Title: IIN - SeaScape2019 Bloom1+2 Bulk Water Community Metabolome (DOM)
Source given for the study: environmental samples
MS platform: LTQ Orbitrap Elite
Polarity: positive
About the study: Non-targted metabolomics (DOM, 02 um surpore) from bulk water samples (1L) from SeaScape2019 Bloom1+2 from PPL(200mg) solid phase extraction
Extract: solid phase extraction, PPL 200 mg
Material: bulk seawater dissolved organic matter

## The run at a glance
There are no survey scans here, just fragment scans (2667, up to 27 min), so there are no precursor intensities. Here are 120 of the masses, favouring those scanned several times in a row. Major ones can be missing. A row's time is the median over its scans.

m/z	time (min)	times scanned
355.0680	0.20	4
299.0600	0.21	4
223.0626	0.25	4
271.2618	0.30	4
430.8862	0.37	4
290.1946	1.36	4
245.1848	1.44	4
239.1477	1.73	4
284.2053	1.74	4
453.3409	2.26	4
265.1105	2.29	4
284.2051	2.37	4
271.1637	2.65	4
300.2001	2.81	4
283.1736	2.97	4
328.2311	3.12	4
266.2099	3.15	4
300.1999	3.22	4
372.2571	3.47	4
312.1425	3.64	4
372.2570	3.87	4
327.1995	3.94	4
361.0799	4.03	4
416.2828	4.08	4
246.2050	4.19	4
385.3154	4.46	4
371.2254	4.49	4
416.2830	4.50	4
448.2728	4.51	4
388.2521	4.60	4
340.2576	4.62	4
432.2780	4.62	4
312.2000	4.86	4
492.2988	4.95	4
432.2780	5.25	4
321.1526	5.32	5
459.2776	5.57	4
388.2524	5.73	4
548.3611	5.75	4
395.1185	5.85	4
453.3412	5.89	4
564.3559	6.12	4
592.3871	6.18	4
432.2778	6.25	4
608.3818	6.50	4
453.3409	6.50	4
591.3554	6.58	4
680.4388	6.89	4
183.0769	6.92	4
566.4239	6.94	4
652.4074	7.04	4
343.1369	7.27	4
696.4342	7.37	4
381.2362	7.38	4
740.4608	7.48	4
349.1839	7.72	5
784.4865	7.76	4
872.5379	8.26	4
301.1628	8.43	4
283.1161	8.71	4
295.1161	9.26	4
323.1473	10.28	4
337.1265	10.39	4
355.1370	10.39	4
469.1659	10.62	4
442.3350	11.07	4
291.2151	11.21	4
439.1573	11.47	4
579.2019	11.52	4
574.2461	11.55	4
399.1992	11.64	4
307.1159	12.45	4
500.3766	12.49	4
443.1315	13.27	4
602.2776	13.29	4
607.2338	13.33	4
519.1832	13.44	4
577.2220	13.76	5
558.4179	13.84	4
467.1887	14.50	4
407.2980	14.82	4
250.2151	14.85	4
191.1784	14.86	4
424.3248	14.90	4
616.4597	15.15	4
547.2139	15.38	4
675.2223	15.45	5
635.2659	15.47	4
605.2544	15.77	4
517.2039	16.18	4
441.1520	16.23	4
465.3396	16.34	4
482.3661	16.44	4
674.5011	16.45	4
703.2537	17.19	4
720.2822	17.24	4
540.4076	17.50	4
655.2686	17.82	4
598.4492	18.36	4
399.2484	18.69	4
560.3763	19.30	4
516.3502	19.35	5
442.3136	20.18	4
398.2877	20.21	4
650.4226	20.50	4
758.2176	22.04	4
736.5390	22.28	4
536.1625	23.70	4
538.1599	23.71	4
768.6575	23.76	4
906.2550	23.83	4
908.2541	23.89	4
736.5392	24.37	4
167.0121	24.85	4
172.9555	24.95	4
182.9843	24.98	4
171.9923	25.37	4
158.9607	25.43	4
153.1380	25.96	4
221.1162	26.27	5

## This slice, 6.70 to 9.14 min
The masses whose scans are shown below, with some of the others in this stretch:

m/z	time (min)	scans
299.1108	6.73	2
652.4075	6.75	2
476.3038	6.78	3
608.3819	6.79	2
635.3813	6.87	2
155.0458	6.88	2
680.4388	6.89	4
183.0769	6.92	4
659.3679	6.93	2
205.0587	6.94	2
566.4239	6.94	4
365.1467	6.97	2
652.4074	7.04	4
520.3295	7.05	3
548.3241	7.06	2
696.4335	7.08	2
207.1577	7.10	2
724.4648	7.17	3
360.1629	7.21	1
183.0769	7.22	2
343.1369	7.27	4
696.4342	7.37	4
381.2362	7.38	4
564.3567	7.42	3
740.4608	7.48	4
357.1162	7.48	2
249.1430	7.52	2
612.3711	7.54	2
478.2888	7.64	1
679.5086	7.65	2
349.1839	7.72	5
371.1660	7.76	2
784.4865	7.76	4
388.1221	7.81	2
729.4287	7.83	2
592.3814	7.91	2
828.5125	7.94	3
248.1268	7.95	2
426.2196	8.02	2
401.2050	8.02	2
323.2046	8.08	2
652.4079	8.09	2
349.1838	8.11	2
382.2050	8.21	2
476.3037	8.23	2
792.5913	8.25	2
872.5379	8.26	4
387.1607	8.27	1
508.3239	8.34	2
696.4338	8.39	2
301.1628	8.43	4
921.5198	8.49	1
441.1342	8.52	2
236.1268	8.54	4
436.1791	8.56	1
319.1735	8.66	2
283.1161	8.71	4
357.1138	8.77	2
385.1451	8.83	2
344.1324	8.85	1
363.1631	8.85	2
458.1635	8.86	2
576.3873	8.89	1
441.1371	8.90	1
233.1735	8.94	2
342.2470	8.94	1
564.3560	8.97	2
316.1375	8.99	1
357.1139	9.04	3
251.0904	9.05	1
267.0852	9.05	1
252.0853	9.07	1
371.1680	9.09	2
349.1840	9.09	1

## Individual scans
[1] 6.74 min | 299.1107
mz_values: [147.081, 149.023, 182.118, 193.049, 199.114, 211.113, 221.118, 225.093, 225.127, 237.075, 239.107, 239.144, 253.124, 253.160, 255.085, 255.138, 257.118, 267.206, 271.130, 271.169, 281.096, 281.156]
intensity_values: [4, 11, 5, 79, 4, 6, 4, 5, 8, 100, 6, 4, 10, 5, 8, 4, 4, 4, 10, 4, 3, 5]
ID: [M+H]+ of C14H18O7; a weak lead is O=C(OCCO)c1ccc(C(=O)OCCOCCO)cc1 or something close to it.
Structure candidates for C14H18O7 [M+H]+, most likely first:
O=C(OCCO)c1ccc(C(=O)OCCOCCO)cc1: 0.37
something else: 0.63
Peaks:
m/z 149.023 C8H5O3+ loss of C6H14O4
m/z 193.049 C10H9O4+ loss of C4H10O3
m/z 237.075 C12H13O5+ loss of C2H6O2
m/z 255.085 C12H15O6+ loss of C2H4O

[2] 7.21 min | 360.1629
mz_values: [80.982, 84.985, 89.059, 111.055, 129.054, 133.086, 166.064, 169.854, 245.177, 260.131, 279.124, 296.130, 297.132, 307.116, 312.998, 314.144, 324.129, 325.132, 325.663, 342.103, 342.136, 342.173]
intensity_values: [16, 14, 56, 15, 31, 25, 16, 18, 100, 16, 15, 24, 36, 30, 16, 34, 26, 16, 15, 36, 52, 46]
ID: Ion formula probably C16H26NO8+. This scan alone may not settle the call.

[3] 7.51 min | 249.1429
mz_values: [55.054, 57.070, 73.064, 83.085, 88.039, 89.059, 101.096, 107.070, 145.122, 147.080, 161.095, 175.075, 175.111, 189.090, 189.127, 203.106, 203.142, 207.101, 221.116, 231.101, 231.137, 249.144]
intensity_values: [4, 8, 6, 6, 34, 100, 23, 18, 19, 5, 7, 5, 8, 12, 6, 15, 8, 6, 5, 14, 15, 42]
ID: C10H21N2O5+; most likely C10H20N2O5 as [M+H]+. No structure assigned.
Peaks:
m/z 55.054 C4H7+ loss of C6H14N2O5
m/z 57.070 C4H9+ loss of C6H12N2O5
m/z 73.064 C4H9O+ loss of C6H12N2O4
m/z 83.085 C6H11+ loss of C4H10N2O5
m/z 88.039 C3H6NO2+ loss of C7H15NO3
m/z 89.059 C4H9O2+ loss of C6H12N2O3
m/z 101.096 C6H13O+ loss of C4H8N2O4
m/z 107.070 C4H11O3+ loss of C6H10N2O2
m/z 145.122 C8H17O2+ loss of C2H4N2O3
m/z 249.144 precursor

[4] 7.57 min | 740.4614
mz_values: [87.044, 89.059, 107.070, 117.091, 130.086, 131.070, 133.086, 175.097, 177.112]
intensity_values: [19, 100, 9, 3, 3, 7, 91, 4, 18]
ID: Likely HO-PEG16-OH, OCCOCCOCCOCCOCCOCCOCCOCCOCCOCCOCCOCCOCCOCCOCCOCCO (C32H66O17, [M+NH4]+).
Structure candidates for C32H66O17 [M+NH4]+, most likely first:
HO-PEG16-OH, OCCOCCOCCOCCOCCOCCOCCOCCOCCOCCOCCOCCOCCOCCOCCOCCO: 0.84
something else: 0.16
Peaks:
m/z 87.044 C4H7O2+
m/z 89.059 C4H9O2+
m/z 107.070 C4H11O3+
m/z 131.070 C6H11O3+
m/z 133.086 C6H13O3+
m/z 177.112 C8H17O4+

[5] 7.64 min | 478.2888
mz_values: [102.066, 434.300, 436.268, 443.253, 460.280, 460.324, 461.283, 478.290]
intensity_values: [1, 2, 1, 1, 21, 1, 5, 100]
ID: C25H40N3O6+; most likely C25H39N3O6 as [M+H]+. No structure assigned.
Peaks:
m/z 102.066 C3H8N3O+
m/z 434.300 C24H40N3O4+ loss of CO2
m/z 436.268 C24H38NO6+ loss of CH2N2
m/z 443.253 C25H35N2O5+ loss of H2O + NH3
m/z 460.280 C25H38N3O5+ loss of H2O
m/z 478.290 precursor

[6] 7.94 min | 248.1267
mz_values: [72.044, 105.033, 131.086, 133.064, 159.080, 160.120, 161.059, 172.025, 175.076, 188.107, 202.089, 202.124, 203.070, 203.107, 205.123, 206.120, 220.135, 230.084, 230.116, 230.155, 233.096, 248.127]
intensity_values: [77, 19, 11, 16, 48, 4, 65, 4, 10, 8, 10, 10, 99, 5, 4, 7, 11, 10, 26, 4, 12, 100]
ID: C14H18NO3+; most likely C14H17NO3 as [M+H]+. No structure assigned.
Peaks:
m/z 72.044 C3H6NO+ loss of C11H12O2
m/z 105.033 C7H5O+ loss of C7H13NO2
m/z 131.086 C10H11+ loss of C4H7NO3
m/z 133.064 C9H9O+ loss of C5H9NO2
m/z 159.080 C11H11O+ loss of C3H7NO2
m/z 161.059 C10H9O2+ loss of C4H9NO
m/z 188.107 C12H14NO+ loss of C2H4O2
m/z 203.070 C12H11O3+ loss of C2H7N
m/z 203.107 C13H15O2+ loss of CH3NO
m/z 230.116 C14H16NO2+ loss of H2O
m/z 248.127 precursor

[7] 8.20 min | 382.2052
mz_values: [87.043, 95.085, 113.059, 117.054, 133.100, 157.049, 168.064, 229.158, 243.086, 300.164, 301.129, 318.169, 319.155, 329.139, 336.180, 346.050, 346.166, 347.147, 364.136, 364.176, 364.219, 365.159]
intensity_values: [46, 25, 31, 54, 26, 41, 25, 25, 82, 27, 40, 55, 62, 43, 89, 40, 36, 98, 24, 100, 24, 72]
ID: By mass alone: 168.064 C8H10NO3+, 133.100 C10H13+, 117.054 C5H9O3+, 113.059 C6H9O2+, 95.085 C7H11+, 87.043 C4H7O2+. Formula: undetermined. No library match.

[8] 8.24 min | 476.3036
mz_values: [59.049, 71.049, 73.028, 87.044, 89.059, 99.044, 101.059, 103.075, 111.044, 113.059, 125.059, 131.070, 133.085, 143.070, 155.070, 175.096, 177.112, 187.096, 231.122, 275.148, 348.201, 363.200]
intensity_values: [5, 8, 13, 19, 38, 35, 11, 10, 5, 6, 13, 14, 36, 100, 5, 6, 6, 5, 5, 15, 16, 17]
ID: C20H46NO11+; most likely C20H42O11 as [M+NH4]+. No structure assigned.
Structure candidates for C20H42O11 [M+NH4]+, most likely first:
decaethylene glycol, OCCOCCOCCOCCOCCOCCOCCOCCOCCOCCO: 0.12
something else: 0.88
Peaks:
m/z 59.049 C3H7O+
m/z 71.049 C4H7O+
m/z 73.028 C3H5O2+
m/z 87.044 C4H7O2+
m/z 89.059 C4H9O2+
m/z 99.044 C5H7O2+
m/z 101.059 C5H9O2+
m/z 103.075 C5H11O2+
m/z 111.044 C6H7O2+
m/z 113.059 C6H9O2+
m/z 125.059 C7H9O2+
m/z 131.070 C6H11O3+
m/z 133.085 C6H13O3+
m/z 143.070 C7H11O3+
m/z 155.070 C8H11O3+
m/z 175.096 C8H15O4+
m/z 177.112 C8H17O4+
m/z 187.096 C9H15O4+
m/z 231.122 C11H19O5+
m/z 363.200 C17H31O8+

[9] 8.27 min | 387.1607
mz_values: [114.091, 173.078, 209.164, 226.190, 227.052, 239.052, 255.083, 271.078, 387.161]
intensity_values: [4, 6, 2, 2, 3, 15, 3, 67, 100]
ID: Ion formula probably C16H28NaO9+. Another ion of the same compound would help confirm this.
Peaks:
m/z 173.078 C6H14NaO4+
m/z 227.052 C8H12NaO6+ loss of C8H16O3
m/z 239.052 C9H12NaO6+ loss of C7H16O3
m/z 255.083 C10H16NaO6+ loss of C6H12O3
m/z 271.078 C10H16NaO7+ loss of C6H12O2
m/z 387.161 precursor

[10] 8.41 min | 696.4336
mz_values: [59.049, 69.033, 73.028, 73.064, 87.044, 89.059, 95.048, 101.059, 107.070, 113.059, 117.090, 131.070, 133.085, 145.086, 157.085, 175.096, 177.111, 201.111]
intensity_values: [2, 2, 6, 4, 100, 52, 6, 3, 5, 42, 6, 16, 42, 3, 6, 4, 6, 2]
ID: Tentatively HO-PEG15-OH, OCCOCCOCCOCCOCCOCCOCCOCCOCCOCCOCCOCCOCCOCCOCCO (C30H62O16, [M+NH4]+).
Structure candidates for C30H62O16 [M+NH4]+, most likely first:
HO-PEG15-OH, OCCOCCOCCOCCOCCOCCOCCOCCOCCOCCOCCOCCOCCOCCOCCO: 0.54
COC(COCCOCCOCCOCCOCCOCCOCCOCCOCCOCCOCCOCCOCCO)OC (in silico): 0.03
something else: 0.43
Peaks:
m/z 73.028 C3H5O2+
m/z 73.064 C4H9O+
m/z 87.044 C4H7O2+
m/z 89.059 C4H9O2+
m/z 95.048 C6H7O+
m/z 107.070 C4H11O3+
m/z 113.059 C6H9O2+
m/z 117.090 C6H13O2+
m/z 131.070 C6H11O3+
m/z 133.085 C6H13O3+
m/z 157.085 C8H13O3+
m/z 175.096 C8H15O4+
m/z 177.111 C8H17O4+

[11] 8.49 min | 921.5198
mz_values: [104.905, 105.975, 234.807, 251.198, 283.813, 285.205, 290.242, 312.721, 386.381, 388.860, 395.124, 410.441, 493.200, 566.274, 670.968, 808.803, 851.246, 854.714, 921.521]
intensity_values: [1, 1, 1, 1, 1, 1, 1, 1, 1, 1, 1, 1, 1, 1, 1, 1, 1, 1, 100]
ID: Ion formula probably C40H82NaO21+. Another ion of the same compound would help confirm this.

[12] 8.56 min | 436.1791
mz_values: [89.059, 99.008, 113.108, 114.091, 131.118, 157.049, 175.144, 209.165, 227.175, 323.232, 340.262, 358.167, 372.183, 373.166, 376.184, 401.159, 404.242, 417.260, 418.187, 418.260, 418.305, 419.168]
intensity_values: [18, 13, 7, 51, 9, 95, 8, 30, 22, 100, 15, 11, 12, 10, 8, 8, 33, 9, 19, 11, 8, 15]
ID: Ion formula C18H30NO11+; adduct and structure open. This scan alone may not settle the call.

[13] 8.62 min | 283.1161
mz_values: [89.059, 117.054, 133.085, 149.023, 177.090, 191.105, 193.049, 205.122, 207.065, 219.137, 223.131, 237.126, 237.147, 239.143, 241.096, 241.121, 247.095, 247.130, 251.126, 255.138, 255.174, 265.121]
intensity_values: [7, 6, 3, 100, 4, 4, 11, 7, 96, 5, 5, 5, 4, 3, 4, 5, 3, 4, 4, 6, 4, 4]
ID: C14H19O6+; most likely C14H18O6 as [M+H]+. No structure assigned. Class: Benzene and substituted derivatives.
Structure candidates for C14H18O6 [M+H]+, most likely first:
Bis(2-methoxyethyl) phthalate, COCCOC(=O)c1ccccc1C(=O)OCCOC: 0.29
bis(2-hydroxypropyl) benzene-1,2-dicarboxylate, CC(O)COC(=O)c1ccccc1C(=O)OCC(C)O: 0.20
bis(3-hydroxypropyl) benzene-1,2-dicarboxylate, O=C(OCCCO)c1ccccc1C(=O)OCCCO: 0.10
something else: 0.41
Peaks:
m/z 89.059 C4H9O2+ loss of C10H10O4
m/z 117.054 C5H9O3+ loss of C9H10O3
m/z 149.023 C8H5O3+ loss of C6H14O3
m/z 177.090 C11H13O2+ loss of C3H6O4
m/z 191.105 C12H15O2+ loss of C2H4O4
m/z 193.049 C10H9O4+ loss of C4H10O2
m/z 205.122 C13H17O2+ loss of CH2O4
m/z 207.065 C11H11O4+ loss of C3H8O2

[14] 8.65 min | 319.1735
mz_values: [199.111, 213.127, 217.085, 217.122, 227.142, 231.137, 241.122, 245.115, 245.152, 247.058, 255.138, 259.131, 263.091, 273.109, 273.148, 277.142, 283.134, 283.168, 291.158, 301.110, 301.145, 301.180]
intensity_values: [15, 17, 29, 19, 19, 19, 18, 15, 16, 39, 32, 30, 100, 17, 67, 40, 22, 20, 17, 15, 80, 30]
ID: Ion formula probably C15H27O7+. Another ion of the same compound would help confirm this.

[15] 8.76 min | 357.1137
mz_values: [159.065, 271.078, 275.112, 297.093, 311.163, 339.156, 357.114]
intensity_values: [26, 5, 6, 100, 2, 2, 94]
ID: C14H22NaO9+; most likely C14H22O9 as [M+Na]+. No structure assigned.
Structure candidates for C14H22O9 [M+Na]+, most likely first:
[2-acetyloxy-3-(2,3-diacetyloxypropoxy)propyl] acetate, CC(=O)OCC(COCC(COC(C)=O)OC(C)=O)OC(C)=O: 0.43
CC(=O)OCC(COC(C)=O)OCC(COC(C)=O)OC(C)=O: 0.13
CC(=O)OCC(COC(C)=O)OC(COC(C)=O)COC(C)=O: 0.09
something else: 0.35
Peaks:
m/z 159.065 C7H11O4+ loss of C7H11NaO5
m/z 271.078 C10H16NaO7+ loss of C4H6O2
m/z 275.112 C12H19O7+ loss of C2H3NaO2
m/z 297.093 C12H18NaO7+ loss of C2H4O2
m/z 357.114 precursor

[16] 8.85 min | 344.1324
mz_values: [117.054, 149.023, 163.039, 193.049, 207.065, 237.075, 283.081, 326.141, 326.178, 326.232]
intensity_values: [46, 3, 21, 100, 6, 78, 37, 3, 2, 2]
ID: C15H22NO8+; most likely C15H18O8 as [M+NH4]+. No structure assigned.
Peaks:
m/z 117.054 C5H9O3+
m/z 163.039 C9H7O3+ loss of C6H15NO5
m/z 193.049 C10H9O4+ loss of C5H13NO4
m/z 207.065 C11H11O4+ loss of C4H11NO4
m/z 237.075 C12H13O5+ loss of C3H9NO3
m/z 283.081 C13H15O7+ loss of C2H7NO

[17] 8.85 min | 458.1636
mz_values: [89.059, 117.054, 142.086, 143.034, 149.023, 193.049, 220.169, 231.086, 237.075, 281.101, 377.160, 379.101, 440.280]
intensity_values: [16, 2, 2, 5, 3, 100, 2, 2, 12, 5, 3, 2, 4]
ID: C20H28NO11+; most likely C20H24O11 as [M+NH4]+. No structure assigned.
Peaks:
m/z 89.059 C4H9O2+
m/z 143.034 C6H7O4+
m/z 193.049 C10H9O4+
m/z 237.075 C12H13O5+
m/z 281.101 C14H17O6+ loss of C6H11NO5

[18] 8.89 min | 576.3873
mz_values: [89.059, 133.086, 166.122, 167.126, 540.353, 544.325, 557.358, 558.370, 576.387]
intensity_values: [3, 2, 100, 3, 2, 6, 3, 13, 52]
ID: By mass alone: 166.122 C10H16NO+. Ranked ion formulas (unconfirmed): C33H54NO7+, score 0.27. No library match.

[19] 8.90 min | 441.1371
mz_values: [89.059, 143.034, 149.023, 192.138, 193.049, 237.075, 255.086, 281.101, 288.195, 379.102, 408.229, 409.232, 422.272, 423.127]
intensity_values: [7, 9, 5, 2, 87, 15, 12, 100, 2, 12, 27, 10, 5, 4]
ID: Comes out with scan 17, and the two masses fit one molecule, C20H24O11, as [M+NH4]+ there and [M+H]+ here. That would make the ion C20H25O11+.
Peaks:
m/z 89.059 C4H9O2+
m/z 143.034 C6H7O4+
m/z 149.023 C8H5O3+
m/z 193.049 C10H9O4+
m/z 237.075 C12H13O5+
m/z 255.086 C12H15O6+ loss of C8H10O5
m/z 281.101 C14H17O6+ loss of C6H8O5
m/z 379.102 C18H19O9+ loss of C2H6O2
m/z 423.127 C20H23O10+ loss of H2O

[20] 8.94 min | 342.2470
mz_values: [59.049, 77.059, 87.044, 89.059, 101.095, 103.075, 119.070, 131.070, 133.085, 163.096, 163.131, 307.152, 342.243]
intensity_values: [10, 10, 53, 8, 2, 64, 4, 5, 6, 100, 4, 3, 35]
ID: By mass alone: 133.085 C6H13O3+, 103.075 C5H11O2+, 89.059 C4H9O2+, 87.044 C4H7O2+, 77.059 C3H9O2+, 59.049 C3H7O+. Formula: undetermined. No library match.

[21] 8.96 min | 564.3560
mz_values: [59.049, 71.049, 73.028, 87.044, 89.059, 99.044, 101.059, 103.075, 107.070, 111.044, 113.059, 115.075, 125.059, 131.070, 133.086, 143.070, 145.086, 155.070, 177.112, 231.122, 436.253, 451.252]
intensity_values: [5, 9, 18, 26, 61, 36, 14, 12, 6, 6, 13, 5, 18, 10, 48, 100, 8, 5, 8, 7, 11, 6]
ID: C24H54NO13+; most likely C24H50O13 as [M+NH4]+. No structure assigned.
Structure candidates for C24H50O13 [M+NH4]+, most likely first:
dodecaethylene glycol, OCCOCCOCCOCCOCCOCCOCCOCCOCCOCCOCCOCCO: 0.20
something else: 0.80
Peaks:
m/z 59.049 C3H7O+
m/z 71.049 C4H7O+
m/z 73.028 C3H5O2+
m/z 87.044 C4H7O2+
m/z 89.059 C4H9O2+
m/z 99.044 C5H7O2+
m/z 101.059 C5H9O2+
m/z 103.075 C5H11O2+
m/z 107.070 C4H11O3+
m/z 111.044 C6H7O2+
m/z 113.059 C6H9O2+
m/z 115.075 C6H11O2+
m/z 125.059 C7H9O2+
m/z 131.070 C6H11O3+
m/z 133.086 C6H13O3+
m/z 143.070 C7H11O3+
m/z 145.086 C7H13O3+
m/z 155.070 C8H11O3+
m/z 177.112 C8H17O4+
m/z 231.122 C11H19O5+
m/z 451.252 C21H39O10+

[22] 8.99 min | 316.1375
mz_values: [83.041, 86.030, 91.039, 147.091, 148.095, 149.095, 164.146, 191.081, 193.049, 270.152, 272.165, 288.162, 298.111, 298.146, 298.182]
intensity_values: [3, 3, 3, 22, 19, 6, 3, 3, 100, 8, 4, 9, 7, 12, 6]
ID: Ion formula C14H22NO7+; adduct and structure open. This scan alone may not settle the call.

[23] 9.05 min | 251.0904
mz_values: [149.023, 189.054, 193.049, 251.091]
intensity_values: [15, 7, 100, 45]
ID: Ion formula C13H15O5+; adduct and structure open. Class: Benzene and substituted derivatives.
Peaks:
m/z 149.023 C8H5O3+ loss of C5H10O2
m/z 189.054 C11H9O3+ loss of C2H6O2
m/z 193.049 C10H9O4+ loss of C3H6O
m/z 251.091 precursor

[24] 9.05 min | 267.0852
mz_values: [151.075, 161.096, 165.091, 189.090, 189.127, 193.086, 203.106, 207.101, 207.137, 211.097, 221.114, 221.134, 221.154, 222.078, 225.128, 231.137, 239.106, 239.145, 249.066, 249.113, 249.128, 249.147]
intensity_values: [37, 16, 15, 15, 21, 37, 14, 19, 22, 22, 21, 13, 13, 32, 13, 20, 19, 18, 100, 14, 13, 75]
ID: Losses from the precursor: C2H2O3 to 193.086. By mass alone: 165.091 C10H13O2+, 151.075 C9H11O2+. Formula: undetermined. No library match.

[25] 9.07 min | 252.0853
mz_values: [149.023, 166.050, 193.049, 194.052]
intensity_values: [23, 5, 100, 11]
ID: Ion formula probably C12H14NO5+.
Peaks:
m/z 149.023 C8H5O3+ loss of C4H9NO2
m/z 166.050 C8H8NO3+ loss of C4H6O2
m/z 193.049 C10H9O4+ loss of C2H5NO

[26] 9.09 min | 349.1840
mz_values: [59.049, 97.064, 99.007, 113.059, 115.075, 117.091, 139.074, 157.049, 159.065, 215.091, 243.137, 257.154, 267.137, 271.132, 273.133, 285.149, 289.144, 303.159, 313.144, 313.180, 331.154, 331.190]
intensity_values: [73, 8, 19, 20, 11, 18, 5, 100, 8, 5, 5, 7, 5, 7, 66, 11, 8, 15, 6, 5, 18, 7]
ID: C16H29O8+; most likely C16H28O8 as [M+H]+. No structure assigned.
Peaks:
m/z 59.049 C3H7O+
m/z 97.064 C6H9O+
m/z 99.007 C4H3O3+
m/z 113.059 C6H9O2+
m/z 115.075 C6H11O2+
m/z 117.091 C6H13O2+
m/z 157.049 C7H9O4+ loss of C9H20O4
m/z 159.065 C7H11O4+ loss of C9H18O4
m/z 215.091 C10H15O5+ loss of C6H14O3
m/z 273.133 C13H21O6+ loss of C3H8O2

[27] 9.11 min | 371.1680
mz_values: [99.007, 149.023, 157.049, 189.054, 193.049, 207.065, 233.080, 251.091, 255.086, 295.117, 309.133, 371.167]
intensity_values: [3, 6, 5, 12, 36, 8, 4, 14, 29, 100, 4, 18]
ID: C18H27O8+; most likely C18H26O8 as [M+H]+. No structure assigned. Class: Benzene and substituted derivatives.
Peaks:
m/z 149.023 C8H5O3+
m/z 157.049 C7H9O4+
m/z 189.054 C11H9O3+
m/z 193.049 C10H9O4+ loss of C8H18O4
m/z 207.065 C11H11O4+ loss of C7H16O4
m/z 251.091 C13H15O5+ loss of C5H12O3
m/z 255.086 C12H15O6+ loss of C6H12O2
m/z 295.117 C15H19O6+ loss of C3H8O2
m/z 371.167 precursor

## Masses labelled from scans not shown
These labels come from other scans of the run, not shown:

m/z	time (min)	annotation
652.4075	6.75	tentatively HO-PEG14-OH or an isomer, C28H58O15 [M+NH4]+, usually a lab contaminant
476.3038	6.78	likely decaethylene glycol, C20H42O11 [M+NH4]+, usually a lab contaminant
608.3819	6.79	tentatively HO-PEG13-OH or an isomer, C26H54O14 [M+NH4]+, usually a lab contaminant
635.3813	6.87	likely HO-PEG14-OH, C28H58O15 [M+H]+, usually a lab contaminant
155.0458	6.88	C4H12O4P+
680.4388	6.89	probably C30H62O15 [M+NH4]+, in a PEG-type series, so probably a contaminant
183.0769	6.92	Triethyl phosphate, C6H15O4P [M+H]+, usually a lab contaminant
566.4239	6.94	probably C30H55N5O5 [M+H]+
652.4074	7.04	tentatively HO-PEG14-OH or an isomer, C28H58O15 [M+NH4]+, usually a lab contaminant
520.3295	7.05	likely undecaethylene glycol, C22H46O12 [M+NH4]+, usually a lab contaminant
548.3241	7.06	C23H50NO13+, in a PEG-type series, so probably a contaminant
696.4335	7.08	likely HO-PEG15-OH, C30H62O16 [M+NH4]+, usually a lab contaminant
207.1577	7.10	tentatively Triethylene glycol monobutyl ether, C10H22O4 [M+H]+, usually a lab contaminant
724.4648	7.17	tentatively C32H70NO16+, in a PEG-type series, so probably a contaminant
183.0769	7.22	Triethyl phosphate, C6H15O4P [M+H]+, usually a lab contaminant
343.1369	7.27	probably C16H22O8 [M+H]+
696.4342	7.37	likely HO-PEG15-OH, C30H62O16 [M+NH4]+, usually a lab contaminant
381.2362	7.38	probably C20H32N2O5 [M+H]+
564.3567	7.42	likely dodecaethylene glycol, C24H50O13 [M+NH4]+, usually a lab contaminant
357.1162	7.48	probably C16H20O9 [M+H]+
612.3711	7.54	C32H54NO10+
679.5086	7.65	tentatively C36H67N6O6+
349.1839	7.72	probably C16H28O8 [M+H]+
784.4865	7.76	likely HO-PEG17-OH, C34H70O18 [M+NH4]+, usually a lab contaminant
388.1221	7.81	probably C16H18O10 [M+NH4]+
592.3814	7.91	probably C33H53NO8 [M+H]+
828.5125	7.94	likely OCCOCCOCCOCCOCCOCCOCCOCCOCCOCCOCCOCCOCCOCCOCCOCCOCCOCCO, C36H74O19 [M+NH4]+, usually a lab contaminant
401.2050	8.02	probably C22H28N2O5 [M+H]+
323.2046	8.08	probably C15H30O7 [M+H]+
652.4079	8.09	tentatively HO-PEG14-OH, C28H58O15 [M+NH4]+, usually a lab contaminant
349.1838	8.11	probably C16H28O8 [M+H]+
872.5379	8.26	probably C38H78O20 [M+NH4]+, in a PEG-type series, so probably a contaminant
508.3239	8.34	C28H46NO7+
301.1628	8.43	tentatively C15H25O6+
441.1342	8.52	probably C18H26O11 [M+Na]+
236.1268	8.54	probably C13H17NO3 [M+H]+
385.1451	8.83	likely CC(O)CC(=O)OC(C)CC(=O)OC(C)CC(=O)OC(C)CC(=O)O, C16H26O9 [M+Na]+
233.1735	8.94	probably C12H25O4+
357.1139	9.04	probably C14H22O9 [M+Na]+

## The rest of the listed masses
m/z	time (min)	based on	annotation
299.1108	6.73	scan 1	tentatively O=C(OCCO)c1ccc(C(=O)OCCOCCO)cc1 or an isomer, C14H18O7 [M+H]+, usually a lab contaminant
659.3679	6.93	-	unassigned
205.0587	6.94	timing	probably [M+Na]+ of the molecule that gives 183.0769 (Triethyl phosphate), usually a lab contaminant
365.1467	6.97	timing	probably [2M+H]+ of the molecule that gives 183.0769 (Triethyl phosphate), usually a lab contaminant
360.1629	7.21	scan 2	tentatively C16H26NO8+
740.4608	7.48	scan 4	likely HO-PEG16-OH, C32H66O17 [M+NH4]+, usually a lab contaminant
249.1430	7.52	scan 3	probably C10H20N2O5 [M+H]+
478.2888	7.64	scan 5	probably C25H39N3O6 [M+H]+
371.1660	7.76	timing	probably [M+Na]+ of the molecule that gives 349.1839 (C16H28O8)
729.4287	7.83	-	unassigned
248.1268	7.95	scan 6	probably C14H17NO3 [M+H]+
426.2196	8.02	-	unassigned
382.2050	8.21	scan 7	unassigned
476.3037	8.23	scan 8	probably C20H42O11 [M+NH4]+, in a PEG-type series, so probably a contaminant
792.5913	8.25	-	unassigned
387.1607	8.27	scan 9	tentatively C16H28NaO9+
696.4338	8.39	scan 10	tentatively HO-PEG15-OH, C30H62O16 [M+NH4]+, usually a lab contaminant
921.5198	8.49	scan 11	tentatively C40H82NaO21+
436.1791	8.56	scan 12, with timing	probably [M+NH4]+ of the molecule that gives 441.1342 (C18H26O11)
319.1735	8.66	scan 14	tentatively C15H27O7+
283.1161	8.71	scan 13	probably C14H18O6 [M+H]+
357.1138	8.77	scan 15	probably C14H22O9 [M+Na]+
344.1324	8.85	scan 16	probably C15H18O8 [M+NH4]+
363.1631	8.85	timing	probably [M+H]+ of the molecule that gives 385.1451 (C16H26O9)
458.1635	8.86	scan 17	probably C20H24O11 [M+NH4]+
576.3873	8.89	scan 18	unassigned
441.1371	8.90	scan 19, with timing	probably [M+H]+ of the molecule that gives 458.1635 (C20H24O11)
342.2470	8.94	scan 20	unassigned
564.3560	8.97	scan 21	probably C24H50O13 [M+NH4]+, in a PEG-type series, so probably a contaminant
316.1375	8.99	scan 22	probably C14H22NO7+
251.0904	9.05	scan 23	C13H15O5+
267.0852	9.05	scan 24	unassigned
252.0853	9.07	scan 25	tentatively C12H14NO5+
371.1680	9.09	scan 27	probably C18H26O8 [M+H]+
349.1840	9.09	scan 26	probably C16H28O8 [M+H]+

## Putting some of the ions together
- At 6.92 min, 3 masses probably come from one molecule, Triethyl phosphate (C6H15O4P), usually a lab contaminant: 183.0769 [M+H]+, 205.0587 [M+Na]+ and 365.1467 [2M+H]+.
- At 7.72 min, 2 masses probably come from one molecule, C16H28O8: 349.1839 [M+H]+ and 371.1660 [M+Na]+.
- At 8.52 min, 2 masses probably come from one molecule, C18H26O11: 441.1342 [M+Na]+ and 436.1791 [M+NH4]+.
- At 8.83 min, 2 masses probably come from one molecule, likely CC(O)CC(=O)OC(C)CC(=O)OC(C)CC(=O)OC(C)CC(=O)O (C16H26O9): 385.1451 [M+Na]+ and 363.1631 [M+H]+.
- At 8.86 min, 2 masses probably come from one molecule, C20H24O11: 458.1635 [M+NH4]+ and 441.1371 [M+H]+.